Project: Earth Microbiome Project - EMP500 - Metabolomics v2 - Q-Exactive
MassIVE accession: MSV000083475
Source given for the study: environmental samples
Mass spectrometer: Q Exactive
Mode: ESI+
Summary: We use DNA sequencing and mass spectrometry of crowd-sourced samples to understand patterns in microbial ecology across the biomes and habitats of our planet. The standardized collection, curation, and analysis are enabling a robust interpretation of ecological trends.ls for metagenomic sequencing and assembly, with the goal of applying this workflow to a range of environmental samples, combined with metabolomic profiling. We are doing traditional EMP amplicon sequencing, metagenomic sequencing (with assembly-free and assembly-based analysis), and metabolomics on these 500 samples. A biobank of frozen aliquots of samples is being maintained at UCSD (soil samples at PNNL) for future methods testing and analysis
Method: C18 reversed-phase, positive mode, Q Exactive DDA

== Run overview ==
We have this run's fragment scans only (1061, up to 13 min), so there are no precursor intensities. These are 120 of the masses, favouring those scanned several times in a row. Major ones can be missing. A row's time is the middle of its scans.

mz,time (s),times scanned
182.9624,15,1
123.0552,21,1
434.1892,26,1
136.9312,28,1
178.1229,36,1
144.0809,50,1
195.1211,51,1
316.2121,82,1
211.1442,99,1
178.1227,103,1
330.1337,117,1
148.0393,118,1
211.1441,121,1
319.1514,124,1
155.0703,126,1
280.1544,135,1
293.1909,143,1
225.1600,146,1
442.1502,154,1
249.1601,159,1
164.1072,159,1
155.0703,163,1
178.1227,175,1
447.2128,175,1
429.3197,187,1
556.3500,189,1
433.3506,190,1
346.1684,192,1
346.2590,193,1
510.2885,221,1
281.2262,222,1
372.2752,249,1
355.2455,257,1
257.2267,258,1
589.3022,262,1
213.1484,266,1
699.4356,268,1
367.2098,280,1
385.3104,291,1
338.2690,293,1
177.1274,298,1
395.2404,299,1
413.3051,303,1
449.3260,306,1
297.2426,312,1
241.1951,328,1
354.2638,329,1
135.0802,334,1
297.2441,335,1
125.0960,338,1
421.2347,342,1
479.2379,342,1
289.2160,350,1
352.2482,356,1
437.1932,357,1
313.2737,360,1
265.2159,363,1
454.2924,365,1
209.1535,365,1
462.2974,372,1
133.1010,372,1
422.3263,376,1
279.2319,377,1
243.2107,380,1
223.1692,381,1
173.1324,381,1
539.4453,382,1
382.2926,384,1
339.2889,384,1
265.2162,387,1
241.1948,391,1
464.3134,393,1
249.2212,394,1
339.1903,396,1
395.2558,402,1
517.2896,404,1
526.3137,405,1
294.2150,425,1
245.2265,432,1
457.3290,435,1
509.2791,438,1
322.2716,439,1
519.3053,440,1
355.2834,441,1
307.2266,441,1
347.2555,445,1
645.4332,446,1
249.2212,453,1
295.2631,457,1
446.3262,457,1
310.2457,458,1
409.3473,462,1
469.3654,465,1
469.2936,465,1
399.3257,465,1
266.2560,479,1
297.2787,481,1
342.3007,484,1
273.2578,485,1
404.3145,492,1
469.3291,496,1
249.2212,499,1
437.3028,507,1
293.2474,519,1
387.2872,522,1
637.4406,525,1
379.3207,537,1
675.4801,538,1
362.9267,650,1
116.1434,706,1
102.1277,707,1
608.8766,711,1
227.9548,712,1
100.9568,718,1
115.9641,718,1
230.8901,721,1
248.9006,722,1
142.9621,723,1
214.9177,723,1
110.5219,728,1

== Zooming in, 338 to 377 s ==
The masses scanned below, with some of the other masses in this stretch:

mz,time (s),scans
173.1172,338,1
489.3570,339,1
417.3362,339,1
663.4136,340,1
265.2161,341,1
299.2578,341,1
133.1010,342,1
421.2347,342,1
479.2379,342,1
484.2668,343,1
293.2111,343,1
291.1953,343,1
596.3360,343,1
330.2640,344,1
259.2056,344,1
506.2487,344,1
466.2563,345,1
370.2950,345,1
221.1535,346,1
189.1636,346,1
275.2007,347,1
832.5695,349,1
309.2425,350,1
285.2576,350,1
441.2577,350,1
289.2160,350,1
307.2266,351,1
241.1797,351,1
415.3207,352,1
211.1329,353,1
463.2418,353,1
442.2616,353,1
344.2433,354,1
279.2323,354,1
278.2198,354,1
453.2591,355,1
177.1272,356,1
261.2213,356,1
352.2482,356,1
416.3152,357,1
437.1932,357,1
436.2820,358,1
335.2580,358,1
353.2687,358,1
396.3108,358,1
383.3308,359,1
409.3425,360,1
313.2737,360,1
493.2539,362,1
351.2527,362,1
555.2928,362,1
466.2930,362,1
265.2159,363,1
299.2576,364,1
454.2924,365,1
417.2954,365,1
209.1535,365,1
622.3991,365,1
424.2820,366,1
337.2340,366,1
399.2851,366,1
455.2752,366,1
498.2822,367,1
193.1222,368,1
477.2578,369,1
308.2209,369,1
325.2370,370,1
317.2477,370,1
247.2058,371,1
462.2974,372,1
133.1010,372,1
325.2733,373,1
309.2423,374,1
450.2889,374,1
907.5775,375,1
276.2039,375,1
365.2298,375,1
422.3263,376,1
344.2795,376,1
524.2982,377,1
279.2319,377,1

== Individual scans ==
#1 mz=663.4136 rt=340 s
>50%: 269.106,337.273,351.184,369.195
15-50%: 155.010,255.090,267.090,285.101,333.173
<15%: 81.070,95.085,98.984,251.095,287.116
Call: By mass alone: 95.085 C7H11+, 81.070 C6H9+. No confident formula. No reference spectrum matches.

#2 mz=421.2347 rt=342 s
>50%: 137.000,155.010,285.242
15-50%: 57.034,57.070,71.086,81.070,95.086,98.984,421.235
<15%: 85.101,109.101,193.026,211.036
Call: Likely the lipid LPG 14:0 (C20H41O9P, [M+H-2H2O]+). (p = 0.75).
Annotated peaks:
- 57.034: C3H5O+
- 57.070: C4H9+
- 71.086: C5H11+
- 81.070: C6H9+
- 85.101: C6H13+
- 95.086: C7H11+
- 98.984: H4O4P+
- 109.101: C8H13+
- 137.000: C3H6O4P+
- 155.010: C3H8O5P+
- 193.026: C6H10O5P+
- 211.036: C6H12O6P+
- 285.242: C17H33O3+
- 421.235: precursor

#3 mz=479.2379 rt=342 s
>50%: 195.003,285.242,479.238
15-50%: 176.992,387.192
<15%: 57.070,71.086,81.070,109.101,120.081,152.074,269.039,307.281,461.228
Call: A weak lead: LPG 14:0, C20H41O9P, [M+Na]+. (p = 0.75).
Annotated peaks:
- 57.070: C4H9+
- 71.086: C5H11+
- 81.070: C6H9+
- 109.101: C8H13+
- 176.992: C3H7NaO5P+
- 195.003: C3H9NaO6P+
- 269.039: C6H15NaO8P+
- 285.242: C17H33O3+
- 387.192: C19H32O6P+
- 461.228: C20H39NaO8P+
- 479.238: precursor

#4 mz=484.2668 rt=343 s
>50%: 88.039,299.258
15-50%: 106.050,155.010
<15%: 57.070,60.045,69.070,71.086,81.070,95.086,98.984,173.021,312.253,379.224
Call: A weak lead: LPS 15:0, C21H42NO9P, [M+H]+. (p = 0.60).
Annotated peaks:
- 57.070: C4H9+
- 60.045: C2H6NO+
- 69.070: C5H9+
- 71.086: C5H11+
- 81.070: C6H9+
- 88.039: C3H6NO2+
- 95.086: C7H11+
- 98.984: H4O4P+
- 106.050: C3H8NO3+
- 155.010: C3H8O5P+
- 173.021: C3H10O6P+
- 299.258: C18H35O3+
- 312.253: C18H34NO3+
- 379.224: C18H36O6P+

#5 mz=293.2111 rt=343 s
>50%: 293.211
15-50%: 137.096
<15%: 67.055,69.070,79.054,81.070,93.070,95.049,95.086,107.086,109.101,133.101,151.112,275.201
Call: The ion is C18H29O3+. (p = 1.00).
Annotated peaks:
- 67.055: C5H7+
- 69.070: C5H9+
- 79.054: C6H7+
- 81.070: C6H9+
- 93.070: C7H9+
- 95.049: C6H7O+
- 95.086: C7H11+
- 107.086: C8H11+
- 109.101: C8H13+
- 133.101: C10H13+
- 137.096: C9H13O+
- 151.112: C10H15O+
- 275.201: C18H27O2+
- 293.211: precursor

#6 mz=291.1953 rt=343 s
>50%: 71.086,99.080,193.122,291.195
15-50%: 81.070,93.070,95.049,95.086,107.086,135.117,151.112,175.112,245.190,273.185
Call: A weak lead: FA 18:4;O2, C18H28O4, [M+H-H2O]+. (p = 0.52).
Annotated peaks:
- 71.086: C5H11+
- 81.070: C6H9+
- 93.070: C7H9+
- 95.049: C6H7O+
- 95.086: C7H11+
- 99.080: C6H11O+
- 107.086: C8H11+
- 135.117: C10H15+
- 151.112: C10H15O+
- 175.112: C12H15O+
- 193.122: C12H17O2+
- 245.190: C17H25O+
- 273.185: C18H25O2+
- 291.195: precursor

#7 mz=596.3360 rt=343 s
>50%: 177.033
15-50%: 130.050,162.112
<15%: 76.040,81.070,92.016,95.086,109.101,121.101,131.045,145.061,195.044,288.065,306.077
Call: Best ion formula, uncertain: C30H50N3O7S+. (p = 0.83).
Annotated peaks:
- 76.040: C2H6NO2+
- 81.070: C6H9+
- 92.016: C2H6NOS+
- 95.086: C7H11+
- 109.101: C8H13+
- 130.050: C5H8NO3+
- 131.045: C4H7N2O3+
- 145.061: C5H9N2O3+
- 162.112: C7H16NO3+

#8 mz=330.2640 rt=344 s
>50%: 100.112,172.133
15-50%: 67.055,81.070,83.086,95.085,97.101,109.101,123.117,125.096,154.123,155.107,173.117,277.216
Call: The ion is C18H36NO4+. (p = 1.00).
Annotated peaks:
- 67.055: C5H7+
- 81.070: C6H9+
- 83.086: C6H11+
- 95.085: C7H11+
- 97.101: C7H13+
- 109.101: C8H13+
- 123.117: C9H15+
- 125.096: C8H13O+
- 154.123: C9H16NO+
- 155.107: C9H15O2+
- 172.133: C9H18NO2+
- 173.117: C9H17O3+
- 277.216: C18H29O2+

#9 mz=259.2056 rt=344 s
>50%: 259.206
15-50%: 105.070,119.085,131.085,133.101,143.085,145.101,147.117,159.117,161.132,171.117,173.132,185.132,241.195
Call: The ion is C18H27O+. (p = 1.00). Likely class: Fatty Acyls.
Annotated peaks:
- 105.070: C8H9+
- 119.085: C9H11+
- 131.085: C10H11+
- 133.101: C10H13+
- 143.085: C11H11+
- 145.101: C11H13+
- 147.117: C11H15+
- 159.117: C12H15+
- 161.132: C12H17+
- 171.117: C13H15+
- 173.132: C13H17+
- 185.132: C14H17+
- 241.195: C18H25+
- 259.206: precursor

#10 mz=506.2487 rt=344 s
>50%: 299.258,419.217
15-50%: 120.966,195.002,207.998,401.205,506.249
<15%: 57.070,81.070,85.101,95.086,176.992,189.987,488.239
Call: Elutes with scan 4, and together they fit one molecule, C21H42NO9P, as [M+H]+ there and [M+Na]+ here. A weak lead: LPS 15:0, C21H42NO9P, [M+Na]+. (p = 0.67).
Annotated peaks:
- 57.070: C4H9+
- 81.070: C6H9+
- 85.101: C6H13+
- 95.086: C7H11+
- 176.992: C3H7NaO5P+
- 189.987: C3H6NNaO5P+
- 195.002: C3H9NaO6P+
- 207.998: C3H8NNaO6P+
- 299.258: C18H35O3+
- 401.205: C18H35NaO6P+
- 419.217: C18H37NaO7P+
- 488.239: C21H40NNaO8P+
- 506.249: precursor

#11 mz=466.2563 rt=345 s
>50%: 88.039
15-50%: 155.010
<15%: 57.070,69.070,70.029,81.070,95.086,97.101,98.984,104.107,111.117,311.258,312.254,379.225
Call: A weak lead: LPS 15:0, C21H42NO9P, [M+H-H2O]+. Another ion of the same compound would help confirm this. (p = 0.55).
Annotated peaks:
- 88.039: C3H6NO2+
- 104.107: C5H14NO+
- 155.010: C3H8O5P+
- 379.225: C18H36O6P+

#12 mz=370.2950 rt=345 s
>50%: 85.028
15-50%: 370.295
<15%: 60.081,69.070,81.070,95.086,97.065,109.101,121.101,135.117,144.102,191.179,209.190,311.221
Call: Ion C21H40NO4+, likely [M]+ of C21H40NO4; structure open. (p = 0.89). Likely class: Fatty Acyls.
Annotated peaks:
- 60.081: C3H10N+
- 85.028: C4H5O2+
- 311.221: C18H31O4+
- 370.295: precursor

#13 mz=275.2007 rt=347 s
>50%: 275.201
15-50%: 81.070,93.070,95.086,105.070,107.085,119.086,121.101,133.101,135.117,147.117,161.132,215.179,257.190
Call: The ion is C18H27O2+. (p = 1.00). Likely class: Fatty Acyls.
Annotated peaks:
- 81.070: C6H9+
- 93.070: C7H9+
- 95.086: C7H11+
- 105.070: C8H9+
- 107.085: C8H11+
- 119.086: C9H11+
- 133.101: C10H13+
- 135.117: C10H15+
- 147.117: C11H15+
- 161.132: C12H17+
- 215.179: C16H23+
- 257.190: C18H25O+
- 275.201: precursor

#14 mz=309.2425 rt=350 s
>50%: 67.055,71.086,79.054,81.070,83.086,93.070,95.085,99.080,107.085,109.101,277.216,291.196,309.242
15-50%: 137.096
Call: A weak lead: FA 18:3;O methyl ester, C19H32O3, [M+H]+. (p = 0.62).
Annotated peaks:
- 67.055: C5H7+
- 71.086: C5H11+
- 79.054: C6H7+
- 81.070: C6H9+
- 83.086: C6H11+
- 93.070: C7H9+
- 95.085: C7H11+
- 99.080: C6H11O+
- 107.085: C8H11+
- 109.101: C8H13+
- 137.096: C9H13O+
- 277.216: C18H29O2+
- 309.242: precursor

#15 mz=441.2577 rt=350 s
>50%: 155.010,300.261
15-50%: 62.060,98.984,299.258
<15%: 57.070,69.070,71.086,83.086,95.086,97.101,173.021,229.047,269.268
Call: By mass alone: 97.101 C7H13+, 95.086 C7H11+, 83.086 C6H11+, 71.086 C5H11+, 69.070 C5H9+, 62.060 C2H8NO+, 57.070 C4H9+. No confident formula. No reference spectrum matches.

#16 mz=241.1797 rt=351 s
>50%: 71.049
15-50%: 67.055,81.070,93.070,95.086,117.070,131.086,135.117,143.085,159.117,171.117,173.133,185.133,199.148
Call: Ion C14H25O3+, likely [M+H]+ of C14H24O3; structure open. (p = 0.83).
Annotated peaks:
- 67.055: C5H7+
- 71.049: C4H7O+
- 81.070: C6H9+
- 93.070: C7H9+
- 95.086: C7H11+
- 117.070: C9H9+
- 131.086: C10H11+
- 135.117: C10H15+
- 143.085: C11H11+
- 159.117: C12H15+
- 171.117: C13H15+
- 173.133: C13H17+
Ranked candidates for C14H24O3 [M+H]+:
- methyl 12-methoxydodeca-9,11-dienoate, COC=CC=CCCCCCCCC(=O)OC: 0.20
- none of these: 0.80

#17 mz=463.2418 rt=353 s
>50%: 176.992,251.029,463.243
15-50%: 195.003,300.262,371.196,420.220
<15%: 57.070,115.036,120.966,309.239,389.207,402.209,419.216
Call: A weak lead: LPG O-14:1, C20H41O8P, [M+Na]+. A better scan would help confirm this. (p = 0.56).
Annotated peaks:
- 115.036: C3H8NaO3+
- 176.992: C3H7NaO5P+
- 195.003: C3H9NaO6P+
- 251.029: C6H13NaO7P+
- 371.196: C17H33NaO5P+
- 389.207: C17H35NaO6P+
- 419.216: C18H37NaO7P+
- 463.243: precursor

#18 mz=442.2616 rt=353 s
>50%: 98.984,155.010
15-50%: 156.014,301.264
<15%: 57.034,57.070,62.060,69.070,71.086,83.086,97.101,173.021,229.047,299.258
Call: Best ion formula, uncertain: C23H40NO5S+. Another ion of the same compound would help confirm this. Some main peaks are unassigned, so the spectrum may be mixed.

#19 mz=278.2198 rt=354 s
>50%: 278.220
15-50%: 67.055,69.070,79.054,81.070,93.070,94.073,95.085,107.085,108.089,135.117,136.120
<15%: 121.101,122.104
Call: The ion is C18H29O2+. (p = 0.98) Likely class: Fatty Acyls. What was isolated is the M+1 isotope of that ion.

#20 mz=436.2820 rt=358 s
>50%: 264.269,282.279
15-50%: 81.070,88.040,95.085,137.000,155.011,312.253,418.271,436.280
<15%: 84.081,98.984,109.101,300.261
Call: A weak lead: LPE O-16:2, C21H42NO6P, [M+H]+. (p = 0.66).
Annotated peaks:
- 81.070: C6H9+
- 84.081: C5H10N+
- 88.040: C3H6NO2+
- 95.085: C7H11+
- 98.984: H4O4P+
- 109.101: C8H13+
- 137.000: C3H6O4P+
- 155.011: C3H8O5P+
- 264.269: C18H34N+
- 282.279: C18H36NO+
- 312.253: C18H34NO3+
- 418.271: C21H41NO5P+
- 436.280: precursor

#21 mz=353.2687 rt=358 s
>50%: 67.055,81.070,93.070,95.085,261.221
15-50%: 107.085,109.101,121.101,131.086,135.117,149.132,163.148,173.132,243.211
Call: A weak lead: MG 18:3, C21H36O4, [M+H]+. (p = 0.57).
Annotated peaks:
- 67.055: C5H7+
- 81.070: C6H9+
- 93.070: C7H9+
- 95.085: C7H11+
- 107.085: C8H11+
- 109.101: C8H13+
- 131.086: C10H11+
- 135.117: C10H15+
- 149.132: C11H17+
- 163.148: C12H19+
- 173.132: C13H17+
- 243.211: C18H27+
- 261.221: C18H29O+

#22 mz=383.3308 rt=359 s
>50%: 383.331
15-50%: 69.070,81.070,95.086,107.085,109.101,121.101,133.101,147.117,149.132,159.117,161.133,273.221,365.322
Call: By mass alone: 161.133 C12H17+, 159.117 C12H15+, 149.132 C11H17+, 147.117 C11H15+, 133.101 C10H13+, 109.101 C8H13+, 107.085 C8H11+, 95.086 C7H11+, 81.070 C6H9+, 69.070 C5H9+. No confident formula. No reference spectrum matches.

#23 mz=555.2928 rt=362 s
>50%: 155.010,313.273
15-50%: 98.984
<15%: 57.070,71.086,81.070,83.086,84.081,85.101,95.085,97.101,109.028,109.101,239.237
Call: Likely the lipid LPI 16:0 (C25H49O12P, [M+H-H2O]+). (p = 0.82).
Annotated peaks:
- 57.070: C4H9+
- 71.086: C5H11+
- 81.070: C6H9+
- 83.086: C6H11+
- 85.101: C6H13+
- 95.085: C7H11+
- 97.101: C7H13+
- 98.984: H4O4P+
- 109.028: C6H5O2+
- 109.101: C8H13+
- 155.010: C3H8O5P+
- 239.237: C16H31O+
- 313.273: C19H37O3+

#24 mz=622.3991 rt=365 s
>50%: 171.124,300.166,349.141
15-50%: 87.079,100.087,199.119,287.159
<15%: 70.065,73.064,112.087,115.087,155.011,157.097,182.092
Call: By mass alone: 171.124 C7H15N4O+, 157.097 C7H13N2O2+, 115.087 C5H11N2O+, 112.087 C5H10N3+, 100.087 C4H10N3+, 70.065 C4H8N+. No confident formula. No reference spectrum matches.

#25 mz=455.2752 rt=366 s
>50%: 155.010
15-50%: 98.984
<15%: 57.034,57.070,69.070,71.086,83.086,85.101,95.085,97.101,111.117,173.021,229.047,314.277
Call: A weak lead: LPG O-15:1, C21H43O8P, [M+H]+. (p = 0.51).
Annotated peaks:
- 57.034: C3H5O+
- 57.070: C4H9+
- 69.070: C5H9+
- 71.086: C5H11+
- 83.086: C6H11+
- 97.101: C7H13+
- 98.984: H4O4P+
- 155.010: C3H8O5P+
- 173.021: C3H10O6P+
- 229.047: C6H14O7P+

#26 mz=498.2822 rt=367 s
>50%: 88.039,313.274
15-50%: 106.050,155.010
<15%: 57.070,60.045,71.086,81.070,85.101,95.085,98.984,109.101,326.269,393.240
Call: A weak lead: LPS 16:0, C22H44NO9P, [M+H]+. (p = 0.61).
Annotated peaks:
- 57.070: C4H9+
- 60.045: C2H6NO+
- 71.086: C5H11+
- 81.070: C6H9+
- 85.101: C6H13+
- 88.039: C3H6NO2+
- 95.085: C7H11+
- 98.984: H4O4P+
- 106.050: C3H8NO3+
- 109.101: C8H13+
- 155.010: C3H8O5P+
- 313.274: C19H37O3+
- 326.269: C19H36NO3+
- 393.240: C19H38O6P+

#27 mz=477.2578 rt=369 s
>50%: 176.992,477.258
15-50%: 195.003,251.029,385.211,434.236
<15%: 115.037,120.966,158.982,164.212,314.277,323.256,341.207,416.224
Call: Elutes with scan 25, and the two masses fit one molecule, C21H43O8P, as [M+H]+ there and [M+Na]+ here. A weak lead: LPG O-15:1, C21H43O8P, [M+Na]+. (p = 0.58).
Annotated peaks:
- 158.982: C3H5NaO4P+
- 176.992: C3H7NaO5P+
- 195.003: C3H9NaO6P+
- 251.029: C6H13NaO7P+
- 385.211: C18H35NaO5P+
- 477.258: precursor

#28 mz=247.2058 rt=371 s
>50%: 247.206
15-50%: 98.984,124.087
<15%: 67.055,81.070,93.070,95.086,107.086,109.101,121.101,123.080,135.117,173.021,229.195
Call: The ion is C17H27O+. (p = 1.00).
Annotated peaks:
- 67.055: C5H7+
- 81.070: C6H9+
- 93.070: C7H9+
- 95.086: C7H11+
- 107.086: C8H11+
- 109.101: C8H13+
- 123.080: C8H11O+
- 135.117: C10H15+
- 229.195: C17H25+
- 247.206: precursor

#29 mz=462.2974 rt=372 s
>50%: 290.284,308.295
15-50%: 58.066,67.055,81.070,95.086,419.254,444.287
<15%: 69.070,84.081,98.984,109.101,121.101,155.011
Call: Likely the lipid LPE O-18:3 (C23H44NO6P, [M+H]+). (p = 0.82).
Annotated peaks:
- 58.066: C3H8N+
- 67.055: C5H7+
- 69.070: C5H9+
- 81.070: C6H9+
- 84.081: C5H10N+
- 95.086: C7H11+
- 98.984: H4O4P+
- 109.101: C8H13+
- 155.011: C3H8O5P+
- 290.284: C20H36N+
- 308.295: C20H38NO+
- 444.287: C23H43NO5P+

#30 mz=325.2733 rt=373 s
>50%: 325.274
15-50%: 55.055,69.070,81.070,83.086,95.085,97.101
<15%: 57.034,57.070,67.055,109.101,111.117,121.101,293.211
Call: Ion C20H37O3+, likely [M+H-H2O]+ of C20H38O4; structure open. (p = 0.89). Likely class: Glycerolipids.
Annotated peaks:
- 55.055: C4H7+
- 57.034: C3H5O+
- 57.070: C4H9+
- 67.055: C5H7+
- 69.070: C5H9+
- 81.070: C6H9+
- 83.086: C6H11+
- 95.085: C7H11+
- 97.101: C7H13+
- 109.101: C8H13+
- 111.117: C8H15+
- 325.274: precursor

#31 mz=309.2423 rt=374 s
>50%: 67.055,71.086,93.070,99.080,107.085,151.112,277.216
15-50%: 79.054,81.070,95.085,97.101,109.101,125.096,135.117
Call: A weak lead: FA 18:3;O methyl ester, C19H32O3, [M+H]+. (p = 0.63).
Annotated peaks:
- 67.055: C5H7+
- 71.086: C5H11+
- 79.054: C6H7+
- 81.070: C6H9+
- 93.070: C7H9+
- 95.085: C7H11+
- 97.101: C7H13+
- 99.080: C6H11O+
- 107.085: C8H11+
- 109.101: C8H13+
- 125.096: C8H13O+
- 135.117: C10H15+
- 151.112: C10H15O+
- 277.216: C18H29O2+

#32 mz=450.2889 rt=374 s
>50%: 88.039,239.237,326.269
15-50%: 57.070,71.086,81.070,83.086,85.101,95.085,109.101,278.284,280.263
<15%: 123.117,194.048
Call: Ion C22H44NO6S+, likely [M+H]+ of C22H43NO6S; structure open. (p = 0.72). Likely class: Carboxylic acids and derivatives.
Annotated peaks:
- 57.070: C4H9+
- 71.086: C5H11+
- 81.070: C6H9+
- 83.086: C6H11+
- 85.101: C6H13+
- 88.039: C3H6NO2+
- 95.085: C7H11+
- 109.101: C8H13+
- 123.117: C9H15+
- 194.048: C6H12NO4S+
- 239.237: C16H31O+
- 278.284: C19H36N+
- 280.263: C18H34NO+
- 326.269: C19H36NO3+

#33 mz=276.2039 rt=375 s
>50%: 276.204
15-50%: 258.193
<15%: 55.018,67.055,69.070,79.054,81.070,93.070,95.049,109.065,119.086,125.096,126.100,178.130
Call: The ion is C18H27O2+. What was isolated is the M+1 isotope of that ion. (p = 0.97)

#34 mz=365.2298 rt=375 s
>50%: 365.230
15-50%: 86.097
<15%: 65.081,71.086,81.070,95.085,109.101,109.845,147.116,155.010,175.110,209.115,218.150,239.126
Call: By mass alone: 109.101 C8H13+, 95.085 C7H11+, 86.097 C5H12N+, 81.070 C6H9+, 71.086 C5H11+. Possible markers: 86.097 (leucine or isoleucine immonium). No confident formula. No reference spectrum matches.

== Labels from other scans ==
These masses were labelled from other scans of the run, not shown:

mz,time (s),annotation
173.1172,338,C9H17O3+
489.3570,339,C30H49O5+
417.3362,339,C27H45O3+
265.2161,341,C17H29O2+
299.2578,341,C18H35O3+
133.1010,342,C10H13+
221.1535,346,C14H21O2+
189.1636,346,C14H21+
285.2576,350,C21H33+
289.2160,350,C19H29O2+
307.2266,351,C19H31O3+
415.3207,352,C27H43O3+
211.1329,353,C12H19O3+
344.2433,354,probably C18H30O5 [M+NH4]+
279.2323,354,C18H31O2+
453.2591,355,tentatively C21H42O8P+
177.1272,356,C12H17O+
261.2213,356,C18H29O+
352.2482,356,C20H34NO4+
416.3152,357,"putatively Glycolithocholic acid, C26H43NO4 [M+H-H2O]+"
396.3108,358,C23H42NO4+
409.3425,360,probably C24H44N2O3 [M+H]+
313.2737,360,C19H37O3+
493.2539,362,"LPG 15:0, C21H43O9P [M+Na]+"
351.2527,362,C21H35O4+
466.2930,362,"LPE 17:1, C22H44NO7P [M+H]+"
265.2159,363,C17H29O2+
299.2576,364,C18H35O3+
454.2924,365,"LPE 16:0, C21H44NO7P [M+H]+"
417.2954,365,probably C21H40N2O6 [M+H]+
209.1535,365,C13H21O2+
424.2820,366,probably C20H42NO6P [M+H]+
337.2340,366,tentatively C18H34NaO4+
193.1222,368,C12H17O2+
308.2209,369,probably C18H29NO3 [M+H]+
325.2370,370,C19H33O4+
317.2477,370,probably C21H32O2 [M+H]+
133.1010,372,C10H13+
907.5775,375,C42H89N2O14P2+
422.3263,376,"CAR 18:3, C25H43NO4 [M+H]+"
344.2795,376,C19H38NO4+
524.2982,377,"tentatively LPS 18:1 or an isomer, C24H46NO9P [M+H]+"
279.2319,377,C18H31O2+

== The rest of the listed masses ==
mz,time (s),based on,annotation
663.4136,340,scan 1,unassigned
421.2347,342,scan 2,"likely LPG 14:0, C20H41O9P [M+H-2H2O]+"
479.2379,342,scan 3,"tentatively LPG 14:0, C20H41O9P [M+Na]+"
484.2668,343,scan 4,"tentatively LPS 15:0, C21H42NO9P [M+H]+"
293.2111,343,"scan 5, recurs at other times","C18H29O3+ (perhaps background, or a peak's tail)"
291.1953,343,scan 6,"tentatively FA 18:4;O2, C18H28O4 [M+H-H2O]+"
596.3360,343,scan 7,tentatively C30H50N3O7S+
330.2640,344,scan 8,C18H36NO4+
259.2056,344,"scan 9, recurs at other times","C18H27O+ (perhaps background, or a peak's tail)"
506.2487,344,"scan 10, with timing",probably [M+Na]+ of the molecule that gives 484.2668 (tentatively LPS 15:0)
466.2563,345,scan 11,"tentatively LPS 15:0, C21H42NO9P [M+H-H2O]+"
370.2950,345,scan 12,probably C21H40NO4 [M]+
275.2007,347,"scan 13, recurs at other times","C18H27O2+ (perhaps background, or a peak's tail)"
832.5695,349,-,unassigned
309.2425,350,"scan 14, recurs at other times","tentatively FA 18:3;O methyl ester, C19H32O3 [M+H]+ (perhaps background, or a peak's tail)"
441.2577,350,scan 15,unassigned
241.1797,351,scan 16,probably C14H24O3 [M+H]+
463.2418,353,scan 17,"tentatively LPG O-14:1, C20H41O8P [M+Na]+"
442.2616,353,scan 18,tentatively C23H40NO5S+ (the spectrum may be mixed)
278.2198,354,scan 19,perhaps an isotope peak of C18H29O2+
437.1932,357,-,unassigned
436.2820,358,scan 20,"tentatively LPE O-16:2, C21H42NO6P [M+H]+"
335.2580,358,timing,probably [M+H-H2O]+ of the molecule that gives 353.2687 (tentatively MG 18:3)
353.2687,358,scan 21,"tentatively MG 18:3, C21H36O4 [M+H]+"
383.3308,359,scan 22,unassigned
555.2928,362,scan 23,"likely LPI 16:0, C25H49O12P [M+H-H2O]+"
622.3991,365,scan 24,unassigned
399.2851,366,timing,probably [M+H-H2O]+ of the molecule that gives 417.2954 (C21H40N2O6)
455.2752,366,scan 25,"tentatively LPG O-15:1, C21H43O8P [M+H]+"
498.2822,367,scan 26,"tentatively LPS 16:0, C22H44NO9P [M+H]+"
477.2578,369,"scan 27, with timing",probably [M+Na]+ of the molecule that gives 455.2752 (tentatively LPG O-15:1)
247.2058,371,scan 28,C17H27O+
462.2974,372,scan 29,"likely LPE O-18:3, C23H44NO6P [M+H]+"
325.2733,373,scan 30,probably C20H38O4 [M+H-H2O]+
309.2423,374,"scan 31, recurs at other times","tentatively FA 18:3;O methyl ester, C19H32O3 [M+H]+ (perhaps background, or a peak's tail)"
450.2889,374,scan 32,probably C22H43NO6S [M+H]+
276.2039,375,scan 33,perhaps an isotope peak of C18H27O2+
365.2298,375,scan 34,unassigned

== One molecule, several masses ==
- At 343 s, 2 masses probably come from one molecule, tentatively LPS 15:0 (C21H42NO9P): 484.2668 [M+H]+ and 506.2487 [M+Na]+.
- At 358 s, 2 masses probably come from one molecule, tentatively MG 18:3 (C21H36O4): 353.2687 [M+H]+ and 335.2580 [M+H-H2O]+.
- At 365 s, 2 masses probably come from one molecule, C21H40N2O6: 417.2954 [M+H]+ and 399.2851 [M+H-H2O]+.
- At 366 s, 2 masses probably come from one molecule, tentatively LPG O-15:1 (C21H43O8P): 455.2752 [M+H]+ and 477.2578 [M+Na]+.